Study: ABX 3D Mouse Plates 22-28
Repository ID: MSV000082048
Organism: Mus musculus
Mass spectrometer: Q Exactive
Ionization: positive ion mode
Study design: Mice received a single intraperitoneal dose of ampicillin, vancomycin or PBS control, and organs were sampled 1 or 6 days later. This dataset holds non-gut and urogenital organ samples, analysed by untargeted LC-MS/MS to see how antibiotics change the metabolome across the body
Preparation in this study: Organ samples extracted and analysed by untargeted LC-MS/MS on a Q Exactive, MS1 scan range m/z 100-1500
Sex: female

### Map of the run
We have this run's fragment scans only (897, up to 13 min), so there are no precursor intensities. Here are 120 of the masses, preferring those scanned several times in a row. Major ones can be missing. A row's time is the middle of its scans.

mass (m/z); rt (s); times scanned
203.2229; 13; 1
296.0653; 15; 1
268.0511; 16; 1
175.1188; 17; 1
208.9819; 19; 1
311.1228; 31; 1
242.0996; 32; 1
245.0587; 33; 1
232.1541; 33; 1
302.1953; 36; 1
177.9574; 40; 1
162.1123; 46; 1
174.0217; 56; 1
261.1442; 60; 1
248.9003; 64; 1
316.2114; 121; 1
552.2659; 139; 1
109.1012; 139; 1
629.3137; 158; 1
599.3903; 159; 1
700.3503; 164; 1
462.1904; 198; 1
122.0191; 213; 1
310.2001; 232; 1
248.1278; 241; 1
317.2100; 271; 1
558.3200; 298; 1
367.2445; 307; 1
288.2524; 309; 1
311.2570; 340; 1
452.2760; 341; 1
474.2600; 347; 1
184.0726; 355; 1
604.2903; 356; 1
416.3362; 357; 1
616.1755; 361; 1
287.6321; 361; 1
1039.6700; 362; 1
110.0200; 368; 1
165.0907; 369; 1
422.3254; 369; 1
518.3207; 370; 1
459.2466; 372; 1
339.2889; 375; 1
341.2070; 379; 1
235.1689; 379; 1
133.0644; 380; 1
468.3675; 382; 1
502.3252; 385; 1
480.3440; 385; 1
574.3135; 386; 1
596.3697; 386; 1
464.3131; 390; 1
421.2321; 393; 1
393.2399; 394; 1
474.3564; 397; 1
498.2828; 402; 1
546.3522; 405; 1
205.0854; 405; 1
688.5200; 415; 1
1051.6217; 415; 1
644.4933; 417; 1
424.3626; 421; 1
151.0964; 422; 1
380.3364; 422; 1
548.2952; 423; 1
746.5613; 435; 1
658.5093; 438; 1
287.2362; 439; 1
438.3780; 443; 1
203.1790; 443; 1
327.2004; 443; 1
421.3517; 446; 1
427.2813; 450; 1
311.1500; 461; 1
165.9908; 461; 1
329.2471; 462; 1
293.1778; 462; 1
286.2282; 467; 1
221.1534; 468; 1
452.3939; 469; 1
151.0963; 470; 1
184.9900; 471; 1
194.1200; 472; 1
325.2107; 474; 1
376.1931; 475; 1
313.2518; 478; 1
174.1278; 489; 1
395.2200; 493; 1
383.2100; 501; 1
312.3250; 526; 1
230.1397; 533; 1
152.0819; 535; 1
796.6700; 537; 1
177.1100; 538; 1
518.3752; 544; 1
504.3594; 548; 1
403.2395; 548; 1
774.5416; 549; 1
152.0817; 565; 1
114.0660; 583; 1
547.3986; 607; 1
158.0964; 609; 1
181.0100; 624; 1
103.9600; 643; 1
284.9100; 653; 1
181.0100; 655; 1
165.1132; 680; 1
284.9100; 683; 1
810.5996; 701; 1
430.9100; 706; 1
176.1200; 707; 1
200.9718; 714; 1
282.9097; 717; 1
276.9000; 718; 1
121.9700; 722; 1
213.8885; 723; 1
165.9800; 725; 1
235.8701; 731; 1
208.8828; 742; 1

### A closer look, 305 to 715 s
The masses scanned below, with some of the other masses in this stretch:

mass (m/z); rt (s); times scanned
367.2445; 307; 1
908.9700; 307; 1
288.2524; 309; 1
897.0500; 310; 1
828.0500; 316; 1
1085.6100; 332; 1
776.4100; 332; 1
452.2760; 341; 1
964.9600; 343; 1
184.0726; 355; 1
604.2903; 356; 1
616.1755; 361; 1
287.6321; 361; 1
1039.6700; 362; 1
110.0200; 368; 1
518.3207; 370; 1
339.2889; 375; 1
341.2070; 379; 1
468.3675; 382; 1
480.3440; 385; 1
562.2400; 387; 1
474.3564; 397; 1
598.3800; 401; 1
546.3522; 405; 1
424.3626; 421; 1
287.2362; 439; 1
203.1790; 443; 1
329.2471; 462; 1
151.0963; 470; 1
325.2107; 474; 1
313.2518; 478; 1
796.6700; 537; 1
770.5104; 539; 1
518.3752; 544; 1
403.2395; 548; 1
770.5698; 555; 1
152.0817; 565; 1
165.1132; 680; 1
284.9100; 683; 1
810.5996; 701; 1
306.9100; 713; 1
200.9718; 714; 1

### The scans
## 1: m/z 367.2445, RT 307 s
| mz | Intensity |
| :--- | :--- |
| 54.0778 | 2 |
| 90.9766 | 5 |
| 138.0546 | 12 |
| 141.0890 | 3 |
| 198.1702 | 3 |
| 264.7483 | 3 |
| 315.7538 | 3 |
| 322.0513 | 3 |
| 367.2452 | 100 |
The ion is C19H36NaO5+. This ion alone may not settle the call.

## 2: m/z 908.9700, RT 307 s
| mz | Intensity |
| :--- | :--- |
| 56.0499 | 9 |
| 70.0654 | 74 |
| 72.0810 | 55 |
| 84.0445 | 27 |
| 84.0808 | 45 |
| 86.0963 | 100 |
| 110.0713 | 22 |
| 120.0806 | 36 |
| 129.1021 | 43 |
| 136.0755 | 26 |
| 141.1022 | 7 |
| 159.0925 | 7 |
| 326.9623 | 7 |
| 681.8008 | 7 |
By mass alone: 141.1022 C7H13N2O+, 136.0755 C8H10NO+, 129.1021 C6H13N2O+, 120.0806 C8H10N+, 110.0713 C5H8N3+, 86.0963 C5H12N+, 84.0808 C5H10N+, 84.0445 C4H6NO+, 72.0810 C4H10N+, 70.0654 C4H8N+, 56.0499 C3H6N+. Often a marker: 136.0755 (tyrosine immonium), 120.0806 (phenylalanine immonium), 110.0713 (histidine immonium); isomers are possible.

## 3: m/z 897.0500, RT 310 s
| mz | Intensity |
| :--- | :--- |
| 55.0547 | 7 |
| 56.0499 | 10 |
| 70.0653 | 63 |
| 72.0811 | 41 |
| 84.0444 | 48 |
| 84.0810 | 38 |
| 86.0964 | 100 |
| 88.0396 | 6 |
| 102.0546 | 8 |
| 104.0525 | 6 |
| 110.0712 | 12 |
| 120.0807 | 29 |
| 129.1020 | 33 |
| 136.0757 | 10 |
By mass alone: 136.0757 C8H10NO+, 129.1020 C6H13N2O+, 120.0807 C8H10N+, 110.0712 C5H8N3+, 102.0546 C4H8NO2+, 88.0396 C3H6NO2+, 86.0964 C5H12N+, 84.0810 C5H10N+, 84.0444 C4H6NO+, 72.0811 C4H10N+, 70.0653 C4H8N+, 56.0499 C3H6N+, 55.0547 C4H7+. Often a marker: 120.0807 (phenylalanine immonium), 86.0964 (leucine or isoleucine immonium), 84.0810 (lysine or pipecolate immonium); isomers are possible.

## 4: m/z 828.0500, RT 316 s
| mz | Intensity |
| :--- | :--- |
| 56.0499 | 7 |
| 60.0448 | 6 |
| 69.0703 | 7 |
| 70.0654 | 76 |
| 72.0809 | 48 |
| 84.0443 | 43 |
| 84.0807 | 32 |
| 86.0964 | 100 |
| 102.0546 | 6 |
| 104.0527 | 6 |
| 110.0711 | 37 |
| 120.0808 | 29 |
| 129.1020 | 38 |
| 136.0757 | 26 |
By mass alone: 136.0757 C8H10NO+, 129.1020 C6H13N2O+, 120.0808 C8H10N+, 110.0711 C5H8N3+, 102.0546 C4H8NO2+, 86.0964 C5H12N+, 84.0807 C5H10N+, 84.0443 C4H6NO+, 72.0809 C4H10N+, 70.0654 C4H8N+, 69.0703 C5H9+, 60.0448 C2H6NO+, 56.0499 C3H6N+. Often a marker: 136.0757 (tyrosine immonium), 120.0808 (phenylalanine immonium), 110.0711 (histidine immonium); isomers are possible.

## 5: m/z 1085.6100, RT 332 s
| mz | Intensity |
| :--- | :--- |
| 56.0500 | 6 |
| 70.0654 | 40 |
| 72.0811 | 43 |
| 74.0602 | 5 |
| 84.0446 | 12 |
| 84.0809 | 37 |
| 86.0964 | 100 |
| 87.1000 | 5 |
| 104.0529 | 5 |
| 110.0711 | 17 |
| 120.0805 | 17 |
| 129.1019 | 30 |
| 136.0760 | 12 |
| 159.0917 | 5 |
By mass alone: 136.0760 C8H10NO+, 129.1019 C6H13N2O+, 120.0805 C8H10N+, 110.0711 C5H8N3+, 86.0964 C5H12N+, 84.0809 C5H10N+, 84.0446 C4H6NO+, 72.0811 C4H10N+, 70.0654 C4H8N+, 56.0500 C3H6N+. Often a marker: 120.0805 (phenylalanine immonium), 110.0711 (histidine immonium), 86.0964 (leucine or isoleucine immonium); isomers are possible.

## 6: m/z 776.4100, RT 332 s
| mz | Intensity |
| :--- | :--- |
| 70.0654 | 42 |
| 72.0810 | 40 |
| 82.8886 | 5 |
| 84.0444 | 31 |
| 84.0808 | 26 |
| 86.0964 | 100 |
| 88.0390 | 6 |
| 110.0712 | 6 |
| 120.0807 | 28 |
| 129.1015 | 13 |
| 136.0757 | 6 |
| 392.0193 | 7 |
By mass alone: 136.0757 C8H10NO+, 120.0807 C8H10N+, 110.0712 C5H8N3+, 88.0390 C3H6NO2+, 86.0964 C5H12N+, 84.0808 C5H10N+, 84.0444 C4H6NO+, 72.0810 C4H10N+, 70.0654 C4H8N+. Often a marker: 120.0807 (phenylalanine immonium), 86.0964 (leucine or isoleucine immonium), 84.0808 (lysine or pipecolate immonium); isomers are possible.

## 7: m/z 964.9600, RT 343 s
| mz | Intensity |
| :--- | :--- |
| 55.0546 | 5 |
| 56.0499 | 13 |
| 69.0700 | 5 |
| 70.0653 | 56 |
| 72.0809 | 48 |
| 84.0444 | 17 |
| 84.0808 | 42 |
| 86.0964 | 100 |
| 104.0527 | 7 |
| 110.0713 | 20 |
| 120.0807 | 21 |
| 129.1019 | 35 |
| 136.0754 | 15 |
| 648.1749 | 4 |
By mass alone: 136.0754 C8H10NO+, 129.1019 C6H13N2O+, 120.0807 C8H10N+, 110.0713 C5H8N3+, 86.0964 C5H12N+, 84.0808 C5H10N+, 84.0444 C4H6NO+, 72.0809 C4H10N+, 70.0653 C4H8N+, 56.0499 C3H6N+. Often a marker: 120.0807 (phenylalanine immonium), 110.0713 (histidine immonium), 86.0964 (leucine or isoleucine immonium); isomers are possible.

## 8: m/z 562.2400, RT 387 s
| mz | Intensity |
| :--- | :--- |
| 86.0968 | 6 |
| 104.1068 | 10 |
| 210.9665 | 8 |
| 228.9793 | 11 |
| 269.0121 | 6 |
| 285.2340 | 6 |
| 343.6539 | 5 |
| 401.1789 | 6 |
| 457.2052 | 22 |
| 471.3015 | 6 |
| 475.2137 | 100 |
By mass alone: 104.1068 C5H14NO+, 86.0968 C5H12N+.

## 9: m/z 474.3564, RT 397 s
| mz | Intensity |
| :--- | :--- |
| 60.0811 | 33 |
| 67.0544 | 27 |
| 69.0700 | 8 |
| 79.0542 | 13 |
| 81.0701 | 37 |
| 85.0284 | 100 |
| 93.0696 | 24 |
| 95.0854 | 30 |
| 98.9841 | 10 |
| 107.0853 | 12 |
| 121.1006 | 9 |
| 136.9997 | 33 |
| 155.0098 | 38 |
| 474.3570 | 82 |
The ion is C29H48NO4+. (p = 1.00). Class: Fatty Acyls.
Peak assignments:
  60.0811: C3H10N+
  67.0544: C5H7+
  69.0700: C5H9+
  79.0542: C6H7+
  81.0701: C6H9+
  85.0284: C4H5O2+
  93.0696: C7H9+
  95.0854: C7H11+
  107.0853: C8H11+
  121.1006: C9H13+
  474.3570: precursor

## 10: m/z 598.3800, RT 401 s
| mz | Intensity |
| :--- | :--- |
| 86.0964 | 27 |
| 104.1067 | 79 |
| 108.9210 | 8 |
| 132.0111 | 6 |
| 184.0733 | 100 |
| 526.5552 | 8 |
By mass alone: 104.1067 C5H14NO+, 86.0964 C5H12N+. Often a marker: 104.1067 (choline); isomers are possible.

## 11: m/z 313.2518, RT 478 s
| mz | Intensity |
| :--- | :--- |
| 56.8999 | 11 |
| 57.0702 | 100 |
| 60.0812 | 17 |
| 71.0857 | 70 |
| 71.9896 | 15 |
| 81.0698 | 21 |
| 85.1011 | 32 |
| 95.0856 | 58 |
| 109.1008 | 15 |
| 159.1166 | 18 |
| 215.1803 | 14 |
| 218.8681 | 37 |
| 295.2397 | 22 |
Best ion formula, uncertain: C22H33O+. (p = 0.90).
Peak assignments:
  57.0702: C4H9+
  71.0857: C5H11+
  81.0698: C6H9+
  85.1011: C6H13+
  95.0856: C7H11+
  109.1008: C8H13+
  159.1166: C12H15+

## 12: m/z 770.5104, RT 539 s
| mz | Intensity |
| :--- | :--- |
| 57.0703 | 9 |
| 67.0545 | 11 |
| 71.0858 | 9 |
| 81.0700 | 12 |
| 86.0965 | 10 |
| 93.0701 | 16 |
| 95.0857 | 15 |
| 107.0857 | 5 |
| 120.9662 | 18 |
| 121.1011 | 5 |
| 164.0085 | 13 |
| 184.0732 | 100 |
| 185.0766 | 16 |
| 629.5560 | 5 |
By mass alone: 95.0857 C7H11+, 93.0701 C7H9+, 86.0965 C5H12N+, 81.0700 C6H9+, 71.0858 C5H11+, 67.0545 C5H7+, 57.0703 C4H9+.

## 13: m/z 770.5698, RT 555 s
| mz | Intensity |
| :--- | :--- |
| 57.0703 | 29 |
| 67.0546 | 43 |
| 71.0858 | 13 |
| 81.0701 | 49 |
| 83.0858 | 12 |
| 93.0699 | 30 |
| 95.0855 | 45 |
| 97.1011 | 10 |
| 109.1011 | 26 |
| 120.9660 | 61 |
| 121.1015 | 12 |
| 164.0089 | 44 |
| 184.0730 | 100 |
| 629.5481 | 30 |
The ion is C43H81NO8P+. (p = 0.99).
Peak assignments:
  57.0703: C4H9+
  67.0546: C5H7+
  71.0858: C5H11+
  81.0701: C6H9+
  83.0858: C6H11+
  93.0699: C7H9+
  95.0855: C7H11+
  97.1011: C7H13+
  109.1011: C8H13+
  121.1015: C9H13+
  184.0730: C5H15NO4P+
  629.5481: C41H73O4+

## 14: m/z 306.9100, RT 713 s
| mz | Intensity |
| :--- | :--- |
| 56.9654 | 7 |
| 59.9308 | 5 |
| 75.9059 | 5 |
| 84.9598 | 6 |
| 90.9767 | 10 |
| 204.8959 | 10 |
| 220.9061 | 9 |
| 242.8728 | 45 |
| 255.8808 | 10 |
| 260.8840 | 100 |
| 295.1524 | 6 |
Likely inorganic or metal-containing ion. (p = 0.80)

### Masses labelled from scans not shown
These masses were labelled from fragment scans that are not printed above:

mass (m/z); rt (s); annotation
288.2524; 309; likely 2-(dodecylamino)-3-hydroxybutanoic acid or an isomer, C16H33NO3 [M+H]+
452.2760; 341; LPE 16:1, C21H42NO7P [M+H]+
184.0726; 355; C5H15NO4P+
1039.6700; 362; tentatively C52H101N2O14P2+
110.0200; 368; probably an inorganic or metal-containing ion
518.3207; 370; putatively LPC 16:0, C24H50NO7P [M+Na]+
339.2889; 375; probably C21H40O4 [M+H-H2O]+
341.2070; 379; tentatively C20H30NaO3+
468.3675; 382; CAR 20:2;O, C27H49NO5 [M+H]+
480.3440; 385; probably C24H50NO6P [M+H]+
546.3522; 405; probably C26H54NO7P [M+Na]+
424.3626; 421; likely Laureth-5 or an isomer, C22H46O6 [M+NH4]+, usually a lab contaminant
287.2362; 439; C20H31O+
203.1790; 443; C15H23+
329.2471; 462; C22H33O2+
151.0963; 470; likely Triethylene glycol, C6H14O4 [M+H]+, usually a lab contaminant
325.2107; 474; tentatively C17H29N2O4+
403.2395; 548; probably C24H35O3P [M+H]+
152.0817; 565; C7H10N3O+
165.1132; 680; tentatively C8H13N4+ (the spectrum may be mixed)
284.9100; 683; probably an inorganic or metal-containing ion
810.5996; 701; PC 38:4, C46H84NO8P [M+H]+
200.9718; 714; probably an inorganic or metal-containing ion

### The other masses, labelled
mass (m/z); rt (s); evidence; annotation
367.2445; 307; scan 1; probably C19H36NaO5+
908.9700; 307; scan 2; unknown
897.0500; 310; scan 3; unknown
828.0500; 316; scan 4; unknown
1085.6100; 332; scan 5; unknown
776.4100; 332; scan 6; unknown
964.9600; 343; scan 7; unknown
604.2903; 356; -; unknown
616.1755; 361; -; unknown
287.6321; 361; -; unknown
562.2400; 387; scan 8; unknown
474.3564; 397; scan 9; C29H48NO4+
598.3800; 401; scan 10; unknown
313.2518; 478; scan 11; tentatively C22H33O+
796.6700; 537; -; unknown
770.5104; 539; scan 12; unknown
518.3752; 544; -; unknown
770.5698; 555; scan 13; C43H81NO8P+
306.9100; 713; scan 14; probably an inorganic or metal-containing ion